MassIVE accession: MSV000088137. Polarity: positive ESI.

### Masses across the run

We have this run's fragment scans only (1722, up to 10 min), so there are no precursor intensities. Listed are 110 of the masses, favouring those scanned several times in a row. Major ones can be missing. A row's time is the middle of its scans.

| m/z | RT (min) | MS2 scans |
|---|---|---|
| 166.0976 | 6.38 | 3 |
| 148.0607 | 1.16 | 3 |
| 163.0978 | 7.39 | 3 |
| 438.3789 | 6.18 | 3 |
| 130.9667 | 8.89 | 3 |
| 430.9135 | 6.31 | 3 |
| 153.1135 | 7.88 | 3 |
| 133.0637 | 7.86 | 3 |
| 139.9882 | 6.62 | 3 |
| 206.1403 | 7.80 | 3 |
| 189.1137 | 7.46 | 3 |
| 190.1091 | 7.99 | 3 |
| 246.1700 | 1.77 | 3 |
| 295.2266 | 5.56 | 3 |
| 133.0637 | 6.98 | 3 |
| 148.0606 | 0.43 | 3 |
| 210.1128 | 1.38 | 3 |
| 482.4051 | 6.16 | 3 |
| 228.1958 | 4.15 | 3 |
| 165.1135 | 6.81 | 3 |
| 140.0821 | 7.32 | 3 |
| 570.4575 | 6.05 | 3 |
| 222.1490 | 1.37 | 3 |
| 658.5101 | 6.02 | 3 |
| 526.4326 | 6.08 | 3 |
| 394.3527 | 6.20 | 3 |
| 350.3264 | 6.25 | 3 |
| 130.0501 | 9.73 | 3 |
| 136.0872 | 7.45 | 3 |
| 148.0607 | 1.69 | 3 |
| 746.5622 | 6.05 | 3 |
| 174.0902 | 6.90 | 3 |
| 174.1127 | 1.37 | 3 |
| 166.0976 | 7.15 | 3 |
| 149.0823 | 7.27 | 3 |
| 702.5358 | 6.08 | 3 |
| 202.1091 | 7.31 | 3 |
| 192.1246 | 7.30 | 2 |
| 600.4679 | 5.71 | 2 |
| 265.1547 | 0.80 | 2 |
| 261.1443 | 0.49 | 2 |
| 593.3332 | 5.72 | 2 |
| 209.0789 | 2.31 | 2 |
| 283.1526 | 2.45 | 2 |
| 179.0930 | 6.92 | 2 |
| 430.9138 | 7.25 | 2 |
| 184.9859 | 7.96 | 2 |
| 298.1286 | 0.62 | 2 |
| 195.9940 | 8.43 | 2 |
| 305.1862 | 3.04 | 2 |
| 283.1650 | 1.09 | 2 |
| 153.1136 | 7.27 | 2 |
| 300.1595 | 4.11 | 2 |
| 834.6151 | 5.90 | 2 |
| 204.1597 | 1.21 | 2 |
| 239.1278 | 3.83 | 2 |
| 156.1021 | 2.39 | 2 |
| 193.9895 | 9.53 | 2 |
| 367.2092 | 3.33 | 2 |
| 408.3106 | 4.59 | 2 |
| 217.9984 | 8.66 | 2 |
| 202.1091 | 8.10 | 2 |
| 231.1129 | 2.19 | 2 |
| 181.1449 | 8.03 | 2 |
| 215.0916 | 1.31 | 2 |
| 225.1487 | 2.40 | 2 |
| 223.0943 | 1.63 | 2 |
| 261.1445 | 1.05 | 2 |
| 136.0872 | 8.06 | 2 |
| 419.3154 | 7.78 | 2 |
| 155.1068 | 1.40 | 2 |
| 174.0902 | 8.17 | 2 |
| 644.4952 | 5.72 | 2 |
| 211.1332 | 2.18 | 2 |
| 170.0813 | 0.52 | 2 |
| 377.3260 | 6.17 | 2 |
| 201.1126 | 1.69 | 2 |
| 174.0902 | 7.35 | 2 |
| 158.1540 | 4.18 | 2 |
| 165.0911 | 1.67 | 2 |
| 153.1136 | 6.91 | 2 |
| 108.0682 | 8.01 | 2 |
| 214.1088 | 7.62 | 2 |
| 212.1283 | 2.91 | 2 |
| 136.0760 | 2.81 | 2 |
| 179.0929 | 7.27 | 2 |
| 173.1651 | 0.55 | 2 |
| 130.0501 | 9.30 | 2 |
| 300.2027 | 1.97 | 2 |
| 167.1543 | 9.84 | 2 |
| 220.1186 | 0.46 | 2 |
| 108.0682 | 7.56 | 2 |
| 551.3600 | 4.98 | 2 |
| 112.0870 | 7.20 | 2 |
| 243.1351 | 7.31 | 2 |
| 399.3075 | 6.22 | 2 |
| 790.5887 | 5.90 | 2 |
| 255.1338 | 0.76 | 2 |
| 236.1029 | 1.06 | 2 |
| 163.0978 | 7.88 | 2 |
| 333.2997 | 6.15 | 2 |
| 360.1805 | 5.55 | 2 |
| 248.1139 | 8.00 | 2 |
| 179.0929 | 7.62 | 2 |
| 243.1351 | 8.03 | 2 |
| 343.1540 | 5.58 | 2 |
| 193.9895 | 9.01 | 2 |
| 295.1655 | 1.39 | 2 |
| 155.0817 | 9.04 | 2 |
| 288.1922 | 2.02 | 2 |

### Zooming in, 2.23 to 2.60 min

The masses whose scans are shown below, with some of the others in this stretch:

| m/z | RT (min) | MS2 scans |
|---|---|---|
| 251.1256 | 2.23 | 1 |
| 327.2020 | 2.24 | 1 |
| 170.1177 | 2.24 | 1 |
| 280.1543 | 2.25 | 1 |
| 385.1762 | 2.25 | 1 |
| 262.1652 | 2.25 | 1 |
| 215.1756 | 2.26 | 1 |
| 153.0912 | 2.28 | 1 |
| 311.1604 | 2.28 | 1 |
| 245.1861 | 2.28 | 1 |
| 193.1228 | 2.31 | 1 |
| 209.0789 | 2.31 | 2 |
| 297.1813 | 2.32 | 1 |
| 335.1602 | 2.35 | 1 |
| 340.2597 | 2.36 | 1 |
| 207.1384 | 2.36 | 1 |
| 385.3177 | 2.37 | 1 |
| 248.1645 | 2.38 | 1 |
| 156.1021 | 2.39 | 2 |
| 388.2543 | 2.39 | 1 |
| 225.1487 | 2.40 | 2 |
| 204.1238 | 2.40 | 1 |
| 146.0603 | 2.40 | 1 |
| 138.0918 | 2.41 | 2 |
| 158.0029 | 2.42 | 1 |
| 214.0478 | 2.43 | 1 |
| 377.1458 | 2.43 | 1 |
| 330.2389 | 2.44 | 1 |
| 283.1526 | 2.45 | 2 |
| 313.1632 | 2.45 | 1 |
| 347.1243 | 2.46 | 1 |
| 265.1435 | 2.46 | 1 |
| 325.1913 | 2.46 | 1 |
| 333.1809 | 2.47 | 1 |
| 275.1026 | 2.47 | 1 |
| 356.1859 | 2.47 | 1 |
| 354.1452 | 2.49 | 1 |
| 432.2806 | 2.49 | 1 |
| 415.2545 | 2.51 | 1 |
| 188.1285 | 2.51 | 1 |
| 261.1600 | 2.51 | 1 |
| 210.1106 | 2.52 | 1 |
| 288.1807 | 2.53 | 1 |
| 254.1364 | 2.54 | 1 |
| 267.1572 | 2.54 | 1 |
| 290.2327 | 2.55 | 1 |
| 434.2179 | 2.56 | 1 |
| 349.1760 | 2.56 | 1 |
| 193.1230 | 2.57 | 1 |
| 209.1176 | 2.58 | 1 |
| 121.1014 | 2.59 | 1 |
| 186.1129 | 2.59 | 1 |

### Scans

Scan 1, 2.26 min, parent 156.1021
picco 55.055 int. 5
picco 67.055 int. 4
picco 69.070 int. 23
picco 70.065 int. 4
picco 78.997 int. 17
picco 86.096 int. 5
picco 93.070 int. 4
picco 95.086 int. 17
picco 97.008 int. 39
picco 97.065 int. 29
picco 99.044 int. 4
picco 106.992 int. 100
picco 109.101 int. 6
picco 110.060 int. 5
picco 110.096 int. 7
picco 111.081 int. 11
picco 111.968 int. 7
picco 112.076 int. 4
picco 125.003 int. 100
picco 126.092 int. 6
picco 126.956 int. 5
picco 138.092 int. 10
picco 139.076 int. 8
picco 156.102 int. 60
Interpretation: Assigned product ions: 97.065 C6H9O+, 69.070 C5H9+. Ion C8H14NO2+, likely [M+H]+ of C8H13NO2; structure open. Some main peaks are unassigned, so the spectrum may be mixed.

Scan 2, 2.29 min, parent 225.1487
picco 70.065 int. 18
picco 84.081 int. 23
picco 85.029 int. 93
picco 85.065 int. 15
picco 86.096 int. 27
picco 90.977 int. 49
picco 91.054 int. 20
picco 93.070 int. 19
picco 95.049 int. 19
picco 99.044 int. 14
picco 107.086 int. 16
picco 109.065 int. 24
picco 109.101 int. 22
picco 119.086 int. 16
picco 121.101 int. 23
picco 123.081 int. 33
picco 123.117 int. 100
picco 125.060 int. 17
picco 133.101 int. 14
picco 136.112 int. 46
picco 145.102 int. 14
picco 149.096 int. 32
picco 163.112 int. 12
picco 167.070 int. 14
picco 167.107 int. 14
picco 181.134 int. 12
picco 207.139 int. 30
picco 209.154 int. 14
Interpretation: Precursor loses H2O to 207.139. Low-mass fragments fit 149.096 C10H13O+, 123.117 C9H15+, 123.081 C8H11O+, 86.096 C5H12N+, 85.029 C4H5O2+.

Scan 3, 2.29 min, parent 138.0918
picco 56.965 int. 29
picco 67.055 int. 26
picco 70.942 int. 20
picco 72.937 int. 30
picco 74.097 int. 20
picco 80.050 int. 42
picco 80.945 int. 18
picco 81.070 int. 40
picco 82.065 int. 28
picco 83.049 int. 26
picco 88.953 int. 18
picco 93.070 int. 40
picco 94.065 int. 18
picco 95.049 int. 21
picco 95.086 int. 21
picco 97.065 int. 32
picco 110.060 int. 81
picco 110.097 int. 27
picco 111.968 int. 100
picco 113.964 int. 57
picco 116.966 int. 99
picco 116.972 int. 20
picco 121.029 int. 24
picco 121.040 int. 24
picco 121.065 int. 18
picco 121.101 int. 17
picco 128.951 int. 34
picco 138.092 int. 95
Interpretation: Appears at about the same time as scan 1, and together they fit one molecule, C8H13NO2, as [M+H]+ there and [M+H-H2O]+ here. So this ion is probably C8H12NO+.

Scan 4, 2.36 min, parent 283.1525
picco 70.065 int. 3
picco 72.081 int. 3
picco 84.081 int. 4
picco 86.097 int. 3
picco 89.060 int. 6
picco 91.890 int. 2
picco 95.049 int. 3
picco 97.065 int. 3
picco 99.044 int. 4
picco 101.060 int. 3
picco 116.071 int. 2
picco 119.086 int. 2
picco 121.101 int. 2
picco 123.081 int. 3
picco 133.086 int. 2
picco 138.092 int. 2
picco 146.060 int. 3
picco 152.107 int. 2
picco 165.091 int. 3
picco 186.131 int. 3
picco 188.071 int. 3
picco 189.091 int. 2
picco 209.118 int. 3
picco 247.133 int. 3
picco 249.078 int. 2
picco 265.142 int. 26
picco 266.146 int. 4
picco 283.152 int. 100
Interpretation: Precursor loses H2O to 265.142, 2 H2O to 247.133. Low-mass fragments fit 99.044 C5H7O2+, 89.060 C4H9O2+, 86.097 C5H12N+, 84.081 C5H10N+, 72.081 C4H10N+.

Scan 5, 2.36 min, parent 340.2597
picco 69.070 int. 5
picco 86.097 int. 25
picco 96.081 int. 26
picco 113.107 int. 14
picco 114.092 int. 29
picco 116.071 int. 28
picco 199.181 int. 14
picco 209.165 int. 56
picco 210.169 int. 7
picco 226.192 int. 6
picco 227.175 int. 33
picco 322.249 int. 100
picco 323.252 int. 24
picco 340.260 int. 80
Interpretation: Assigned ions: 322.249 C18H32N3O2+, 227.175 C12H23N2O2+, 209.165 C12H21N2O+, 116.071 C5H10NO2+, 114.092 C6H12NO+, 96.081 C6H10N+. The ion is C18H34N3O3+. Likely class: Lactams.

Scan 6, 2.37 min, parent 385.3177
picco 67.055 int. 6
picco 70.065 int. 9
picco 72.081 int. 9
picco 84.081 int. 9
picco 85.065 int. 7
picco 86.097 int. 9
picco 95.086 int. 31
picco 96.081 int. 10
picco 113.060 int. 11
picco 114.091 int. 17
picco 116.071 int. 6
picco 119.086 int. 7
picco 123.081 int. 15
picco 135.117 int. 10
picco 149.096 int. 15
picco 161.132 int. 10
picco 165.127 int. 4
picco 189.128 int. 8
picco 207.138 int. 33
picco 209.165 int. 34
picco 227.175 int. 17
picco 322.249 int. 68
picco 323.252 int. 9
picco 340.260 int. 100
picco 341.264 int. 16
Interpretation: Tentative formulas, best first: C20H41N4O3+ 0.38. Precursor loses C2H7N to 340.260. Low-mass fragments fit 149.096 C10H13O+, 123.081 C8H11O+, 114.091 C6H12NO+, 113.060 C6H9O2+, 95.086 C7H11+.

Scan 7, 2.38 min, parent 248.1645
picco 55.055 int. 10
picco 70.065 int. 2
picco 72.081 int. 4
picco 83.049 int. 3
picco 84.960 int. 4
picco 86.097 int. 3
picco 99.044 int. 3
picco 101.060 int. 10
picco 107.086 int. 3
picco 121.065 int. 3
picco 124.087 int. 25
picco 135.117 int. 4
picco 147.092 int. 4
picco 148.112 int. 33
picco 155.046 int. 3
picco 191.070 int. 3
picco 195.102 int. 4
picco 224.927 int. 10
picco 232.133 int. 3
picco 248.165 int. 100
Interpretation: Peaks explained: 148.112 C10H14N+, 135.117 C10H15+, 107.086 C8H11+, 101.060 C5H9O2+, 72.081 C4H10N+, 55.055 C4H7+. The ion is C15H22NO2+.

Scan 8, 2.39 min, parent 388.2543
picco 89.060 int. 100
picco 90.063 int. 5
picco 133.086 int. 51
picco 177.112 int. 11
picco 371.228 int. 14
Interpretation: Likely Octaethylene glycol, OCCOCCOCCOCCOCCOCCOCCOCCO (C16H34O9, [M+NH4]+). Likely class: Organooxygen compounds.
Possible structures for C16H34O9 [M+NH4]+ (probability):
  Octaethylene glycol, OCCOCCOCCOCCOCCOCCOCCOCCO (90%)
  something else (10%)

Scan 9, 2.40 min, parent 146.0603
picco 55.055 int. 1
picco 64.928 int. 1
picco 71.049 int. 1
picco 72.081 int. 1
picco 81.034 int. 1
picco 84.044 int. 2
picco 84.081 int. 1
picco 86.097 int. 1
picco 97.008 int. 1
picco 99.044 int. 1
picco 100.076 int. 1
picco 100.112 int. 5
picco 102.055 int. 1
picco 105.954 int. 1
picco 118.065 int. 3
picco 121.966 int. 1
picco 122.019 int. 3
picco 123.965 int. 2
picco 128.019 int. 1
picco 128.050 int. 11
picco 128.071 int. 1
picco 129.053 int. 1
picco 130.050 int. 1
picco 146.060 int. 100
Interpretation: Assigned product ions: 128.050 C9H6N+, 118.065 C8H8N+. The ion is C9H8NO+.

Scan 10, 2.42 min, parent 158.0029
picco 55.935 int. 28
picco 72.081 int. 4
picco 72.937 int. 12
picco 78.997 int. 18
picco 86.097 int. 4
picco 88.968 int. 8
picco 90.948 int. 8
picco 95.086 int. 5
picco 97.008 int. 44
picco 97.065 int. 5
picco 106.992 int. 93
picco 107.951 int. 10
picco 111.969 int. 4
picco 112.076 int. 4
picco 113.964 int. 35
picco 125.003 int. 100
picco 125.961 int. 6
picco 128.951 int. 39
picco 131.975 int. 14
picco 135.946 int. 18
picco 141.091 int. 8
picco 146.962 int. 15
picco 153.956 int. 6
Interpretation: Likely iron adduct ion: FeC5H10O2+. A better scan would help confirm this.

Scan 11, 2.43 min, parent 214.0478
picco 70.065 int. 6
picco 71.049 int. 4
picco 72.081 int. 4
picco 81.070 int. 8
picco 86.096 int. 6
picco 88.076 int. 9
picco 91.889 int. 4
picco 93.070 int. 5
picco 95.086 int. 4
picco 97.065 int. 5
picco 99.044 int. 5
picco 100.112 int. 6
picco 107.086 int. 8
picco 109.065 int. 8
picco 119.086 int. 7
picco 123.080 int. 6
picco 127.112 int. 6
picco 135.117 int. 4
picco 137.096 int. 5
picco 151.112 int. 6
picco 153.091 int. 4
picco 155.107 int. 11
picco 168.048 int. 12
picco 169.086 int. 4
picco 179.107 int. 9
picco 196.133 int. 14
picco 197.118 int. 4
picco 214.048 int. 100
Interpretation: The ion is C10H9NNaO3+. This ion alone may not settle the call.

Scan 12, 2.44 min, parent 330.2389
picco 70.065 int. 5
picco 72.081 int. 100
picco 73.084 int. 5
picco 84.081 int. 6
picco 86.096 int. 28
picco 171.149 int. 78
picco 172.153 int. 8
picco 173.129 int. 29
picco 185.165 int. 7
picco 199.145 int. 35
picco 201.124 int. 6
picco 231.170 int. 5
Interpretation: Ion C16H32N3O4+, likely [M+H]+ of C16H31N3O4; structure open.
Possible structures for C16H31N3O4 [M+H]+ (probability):
  Val-Val-Leu, CC(C)CC(NC(=O)C(NC(=O)C(N)C(C)C)C(C)C)C(=O)O (29%)
  Val-Val-Ile, CCC(C)C(NC(=O)C(NC(=O)C(N)C(C)C)C(C)C)C(=O)O (18%)
  something else (53%)

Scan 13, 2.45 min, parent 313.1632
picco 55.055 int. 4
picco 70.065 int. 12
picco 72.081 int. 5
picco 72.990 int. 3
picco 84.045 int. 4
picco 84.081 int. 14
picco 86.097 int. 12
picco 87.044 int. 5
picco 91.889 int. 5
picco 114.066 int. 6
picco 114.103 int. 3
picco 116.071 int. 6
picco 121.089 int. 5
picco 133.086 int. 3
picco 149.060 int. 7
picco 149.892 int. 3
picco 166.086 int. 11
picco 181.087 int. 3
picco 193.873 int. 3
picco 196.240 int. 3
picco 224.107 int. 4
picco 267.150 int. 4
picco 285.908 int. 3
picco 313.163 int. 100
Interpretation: Low-mass fragments fit 116.071 C5H10NO2+, 114.066 C4H8N3O+, 86.097 C5H12N+, 84.081 C5H10N+, 70.065 C4H8N+.

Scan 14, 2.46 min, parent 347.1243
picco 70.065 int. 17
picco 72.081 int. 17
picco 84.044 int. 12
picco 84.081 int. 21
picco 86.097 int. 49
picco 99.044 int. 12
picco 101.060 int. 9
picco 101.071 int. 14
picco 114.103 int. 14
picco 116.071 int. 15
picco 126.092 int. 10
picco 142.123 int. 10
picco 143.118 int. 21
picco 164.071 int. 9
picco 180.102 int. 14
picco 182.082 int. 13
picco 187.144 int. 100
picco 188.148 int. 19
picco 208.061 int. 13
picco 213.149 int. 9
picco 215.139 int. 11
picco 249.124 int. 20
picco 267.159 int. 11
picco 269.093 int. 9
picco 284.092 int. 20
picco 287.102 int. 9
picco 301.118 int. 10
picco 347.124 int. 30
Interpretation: Ion formula probably C17H19N2O6+. A better scan would help confirm this.

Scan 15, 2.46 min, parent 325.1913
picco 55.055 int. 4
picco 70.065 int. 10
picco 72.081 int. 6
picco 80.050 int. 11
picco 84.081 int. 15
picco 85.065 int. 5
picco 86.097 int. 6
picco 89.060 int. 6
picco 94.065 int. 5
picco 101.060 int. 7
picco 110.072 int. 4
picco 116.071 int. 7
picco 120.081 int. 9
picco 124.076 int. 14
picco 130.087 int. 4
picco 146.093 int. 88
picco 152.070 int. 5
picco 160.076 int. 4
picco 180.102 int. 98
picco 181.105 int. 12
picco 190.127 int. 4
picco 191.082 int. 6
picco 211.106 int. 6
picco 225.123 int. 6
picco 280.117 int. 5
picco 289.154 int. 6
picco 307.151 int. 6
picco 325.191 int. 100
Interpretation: Ion formula probably C20H25N2O2+. A better scan would help confirm this.

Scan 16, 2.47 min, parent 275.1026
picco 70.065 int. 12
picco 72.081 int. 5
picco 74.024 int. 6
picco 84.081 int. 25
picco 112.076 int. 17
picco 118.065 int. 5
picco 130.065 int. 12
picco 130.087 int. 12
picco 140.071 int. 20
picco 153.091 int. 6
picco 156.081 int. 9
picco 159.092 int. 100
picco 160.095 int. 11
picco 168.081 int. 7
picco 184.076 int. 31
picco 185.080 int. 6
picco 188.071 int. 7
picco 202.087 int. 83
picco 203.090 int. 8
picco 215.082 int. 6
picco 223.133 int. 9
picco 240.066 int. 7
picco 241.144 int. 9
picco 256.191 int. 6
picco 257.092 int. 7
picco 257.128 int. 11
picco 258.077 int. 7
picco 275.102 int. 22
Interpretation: Ion C14H15N2O4+; neutral C14H14N2O4, RDBE 9; structure open.

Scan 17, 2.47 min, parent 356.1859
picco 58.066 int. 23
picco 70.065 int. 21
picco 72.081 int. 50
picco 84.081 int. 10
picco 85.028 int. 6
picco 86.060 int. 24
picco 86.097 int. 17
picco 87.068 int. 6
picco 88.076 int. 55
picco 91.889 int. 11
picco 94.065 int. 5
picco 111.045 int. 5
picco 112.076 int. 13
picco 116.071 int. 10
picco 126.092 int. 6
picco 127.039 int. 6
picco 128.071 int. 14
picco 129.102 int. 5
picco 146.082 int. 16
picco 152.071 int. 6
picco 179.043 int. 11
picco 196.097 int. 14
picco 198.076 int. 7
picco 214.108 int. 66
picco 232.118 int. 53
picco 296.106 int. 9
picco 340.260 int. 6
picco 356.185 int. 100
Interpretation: The ion is C21H26NO4+.

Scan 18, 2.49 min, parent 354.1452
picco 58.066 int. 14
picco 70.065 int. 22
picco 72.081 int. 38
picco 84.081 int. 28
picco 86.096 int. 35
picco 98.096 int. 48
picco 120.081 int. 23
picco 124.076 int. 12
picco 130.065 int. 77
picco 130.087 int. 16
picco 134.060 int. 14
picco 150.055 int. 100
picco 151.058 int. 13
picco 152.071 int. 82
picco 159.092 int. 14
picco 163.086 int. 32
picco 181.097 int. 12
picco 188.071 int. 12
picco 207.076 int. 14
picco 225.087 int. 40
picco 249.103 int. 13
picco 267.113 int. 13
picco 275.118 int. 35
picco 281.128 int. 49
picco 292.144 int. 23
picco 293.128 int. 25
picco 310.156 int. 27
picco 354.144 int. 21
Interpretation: Ion C19H20N3O4+, likely [M+H]+ of C19H19N3O4; structure open.
Possible structures for C19H19N3O4 [M+H]+ (probability):
  Cc1ncc(CO)c(C2NC(C(=O)O)Cc3c2[nH]c2ccccc32)c1O (36%)
  Cc1ncc(CO)c(C=NC(Cc2c[nH]c3ccccc23)C(=O)O)c1O (9%)
  O=C(O)C1=CC(=CC=NC(Cc2c[nH]c3ccccc23)C(=O)O)CCN1 (7%)
  something else (48%)

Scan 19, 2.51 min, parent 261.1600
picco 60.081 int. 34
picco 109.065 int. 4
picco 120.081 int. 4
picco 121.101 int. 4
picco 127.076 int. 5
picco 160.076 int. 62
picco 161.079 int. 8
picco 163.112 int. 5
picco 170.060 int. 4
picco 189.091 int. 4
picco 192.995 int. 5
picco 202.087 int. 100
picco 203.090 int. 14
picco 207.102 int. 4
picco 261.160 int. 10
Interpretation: Assigned ions: 202.087 C12H12NO2+, 160.076 C10H10NO+, 60.081 C3H10N+. [M]+ of C15H21N2O2; best candidate, uncertain: COC(=O)C(Cc1c[nH]c2ccccc12)[N+](C)(C)C.
Possible structures for C15H21N2O2 [M]+ (probability):
  COC(=O)C(Cc1c[nH]c2ccccc12)[N+](C)(C)C (59%)
  something else (41%)

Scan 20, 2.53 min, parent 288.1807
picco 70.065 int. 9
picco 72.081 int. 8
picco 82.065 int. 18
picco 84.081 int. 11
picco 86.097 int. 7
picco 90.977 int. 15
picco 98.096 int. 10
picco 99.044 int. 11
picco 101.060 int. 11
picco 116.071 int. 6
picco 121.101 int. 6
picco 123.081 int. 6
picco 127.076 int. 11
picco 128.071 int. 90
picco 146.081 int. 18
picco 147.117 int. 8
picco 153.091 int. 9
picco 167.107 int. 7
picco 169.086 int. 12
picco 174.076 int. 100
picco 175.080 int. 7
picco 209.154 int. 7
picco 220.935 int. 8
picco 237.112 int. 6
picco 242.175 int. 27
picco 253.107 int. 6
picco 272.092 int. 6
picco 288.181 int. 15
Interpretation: Assigned ions: 174.076 C7H12NO4+, 128.071 C6H10NO2+. Ion C14H26NO5+, likely [M+H]+ of C14H25NO5; structure open. Likely class: Carboxylic acids and derivatives.

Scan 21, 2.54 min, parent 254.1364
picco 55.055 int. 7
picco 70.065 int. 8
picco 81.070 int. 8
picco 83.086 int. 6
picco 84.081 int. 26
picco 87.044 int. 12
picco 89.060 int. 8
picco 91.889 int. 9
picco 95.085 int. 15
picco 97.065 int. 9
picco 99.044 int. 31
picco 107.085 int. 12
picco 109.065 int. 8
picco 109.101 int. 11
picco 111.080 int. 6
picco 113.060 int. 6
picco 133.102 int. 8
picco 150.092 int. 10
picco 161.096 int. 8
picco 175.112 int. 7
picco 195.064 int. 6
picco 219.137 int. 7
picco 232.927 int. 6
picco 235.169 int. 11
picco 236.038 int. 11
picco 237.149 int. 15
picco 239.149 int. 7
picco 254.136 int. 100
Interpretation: The ion is C11H21NNaO4+. This ion alone may not settle the call.

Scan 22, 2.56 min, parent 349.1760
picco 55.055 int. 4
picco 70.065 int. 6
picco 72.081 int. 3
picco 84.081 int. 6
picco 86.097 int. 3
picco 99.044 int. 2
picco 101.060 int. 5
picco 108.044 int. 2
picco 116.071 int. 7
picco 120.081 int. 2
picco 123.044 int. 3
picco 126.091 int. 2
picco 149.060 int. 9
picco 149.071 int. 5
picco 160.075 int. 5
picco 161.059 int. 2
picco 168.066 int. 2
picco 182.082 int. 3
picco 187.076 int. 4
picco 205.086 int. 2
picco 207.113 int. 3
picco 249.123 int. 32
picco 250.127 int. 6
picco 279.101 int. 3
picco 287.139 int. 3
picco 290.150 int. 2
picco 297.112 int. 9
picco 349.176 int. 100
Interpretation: The ion is C18H25N2O5+. Likely class: Carboxylic acids and derivatives.

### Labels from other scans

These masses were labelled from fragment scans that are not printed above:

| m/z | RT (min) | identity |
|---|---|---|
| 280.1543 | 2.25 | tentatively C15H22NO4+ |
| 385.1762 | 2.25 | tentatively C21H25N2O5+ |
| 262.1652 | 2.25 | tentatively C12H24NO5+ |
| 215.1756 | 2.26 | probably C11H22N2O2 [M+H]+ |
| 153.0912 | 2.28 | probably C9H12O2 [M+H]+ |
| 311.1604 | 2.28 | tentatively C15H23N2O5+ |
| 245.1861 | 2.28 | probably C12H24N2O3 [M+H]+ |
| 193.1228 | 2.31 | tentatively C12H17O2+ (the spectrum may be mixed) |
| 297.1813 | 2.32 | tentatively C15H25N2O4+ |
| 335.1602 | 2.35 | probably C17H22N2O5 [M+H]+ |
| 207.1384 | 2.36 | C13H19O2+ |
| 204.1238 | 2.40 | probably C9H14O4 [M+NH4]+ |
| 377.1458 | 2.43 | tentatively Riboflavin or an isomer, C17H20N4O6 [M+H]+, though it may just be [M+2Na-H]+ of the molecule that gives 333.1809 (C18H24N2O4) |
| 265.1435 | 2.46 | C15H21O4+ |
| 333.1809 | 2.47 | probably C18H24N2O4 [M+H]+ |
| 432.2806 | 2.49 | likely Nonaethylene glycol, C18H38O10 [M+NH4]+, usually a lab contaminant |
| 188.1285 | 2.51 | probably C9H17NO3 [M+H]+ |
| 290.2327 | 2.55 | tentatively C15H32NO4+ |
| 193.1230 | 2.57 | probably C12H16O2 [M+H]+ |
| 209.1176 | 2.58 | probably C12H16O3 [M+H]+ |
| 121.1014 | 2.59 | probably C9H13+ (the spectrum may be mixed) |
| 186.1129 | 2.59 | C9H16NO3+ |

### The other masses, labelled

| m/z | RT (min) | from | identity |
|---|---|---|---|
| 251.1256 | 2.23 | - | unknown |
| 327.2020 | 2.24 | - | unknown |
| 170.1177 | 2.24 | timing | probably [M+NH4]+ of the molecule that gives 153.0912 (C9H12O2) |
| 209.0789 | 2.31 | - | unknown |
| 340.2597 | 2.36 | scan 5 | C18H34N3O3+ |
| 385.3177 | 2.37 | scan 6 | unknown |
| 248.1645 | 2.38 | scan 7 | C15H22NO2+ |
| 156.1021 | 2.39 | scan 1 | probably C8H13NO2 [M+H]+ (the spectrum may be mixed) |
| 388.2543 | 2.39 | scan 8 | likely Octaethylene glycol, C16H34O9 [M+NH4]+, usually a lab contaminant |
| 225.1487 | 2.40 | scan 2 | unknown |
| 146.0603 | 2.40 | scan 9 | probably C9H8NO+ |
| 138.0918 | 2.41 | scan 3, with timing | probably [M+H-H2O]+ of the molecule that gives 156.1021 (C8H13NO2) |
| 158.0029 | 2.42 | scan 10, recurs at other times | probably an iron adduct ion (perhaps background, or a peak's tail) |
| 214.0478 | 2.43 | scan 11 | probably C10H9NNaO3+ |
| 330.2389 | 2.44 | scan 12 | probably C16H31N3O4 [M+H]+ |
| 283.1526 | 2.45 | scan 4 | unknown |
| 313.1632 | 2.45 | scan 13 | unknown |
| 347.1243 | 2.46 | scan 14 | tentatively C17H19N2O6+ |
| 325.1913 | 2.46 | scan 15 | tentatively C20H25N2O2+ |
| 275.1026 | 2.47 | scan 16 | C14H15N2O4+ |
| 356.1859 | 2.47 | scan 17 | C21H26NO4+ |
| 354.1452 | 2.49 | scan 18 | probably C19H19N3O4 [M+H]+ |
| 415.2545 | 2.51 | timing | probably [M+H]+ of the molecule that gives 432.2806 (likely Nonaethylene glycol), usually a lab contaminant |
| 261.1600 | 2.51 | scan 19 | tentatively COC(=O)C(Cc1c[nH]c2ccccc12)[N+](C)(C)C, C15H21N2O2 [M]+ |
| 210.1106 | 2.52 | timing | probably [M+Na]+ of the molecule that gives 188.1285 (C9H17NO3) |
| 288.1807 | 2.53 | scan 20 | probably C14H25NO5 [M+H]+ |
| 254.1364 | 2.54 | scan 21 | probably C11H21NNaO4+ |
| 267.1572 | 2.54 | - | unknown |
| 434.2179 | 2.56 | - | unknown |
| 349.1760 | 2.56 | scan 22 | C18H25N2O5+ |

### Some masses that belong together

- At 2.28 min, 2 masses probably come from one molecule, C9H12O2: 153.0912 [M+H]+ and 170.1177 [M+NH4]+.
- At 2.39 min, 2 masses probably come from one molecule, C8H13NO2: 156.1021 [M+H]+ and 138.0918 [M+H-H2O]+.
- At 2.49 min, 2 masses probably come from one molecule, likely Nonaethylene glycol (C18H38O10), usually a lab contaminant: 432.2806 [M+NH4]+ and 415.2545 [M+H]+.
- At 2.51 min, 2 masses probably come from one molecule, C9H17NO3: 188.1285 [M+H]+ and 210.1106 [M+Na]+.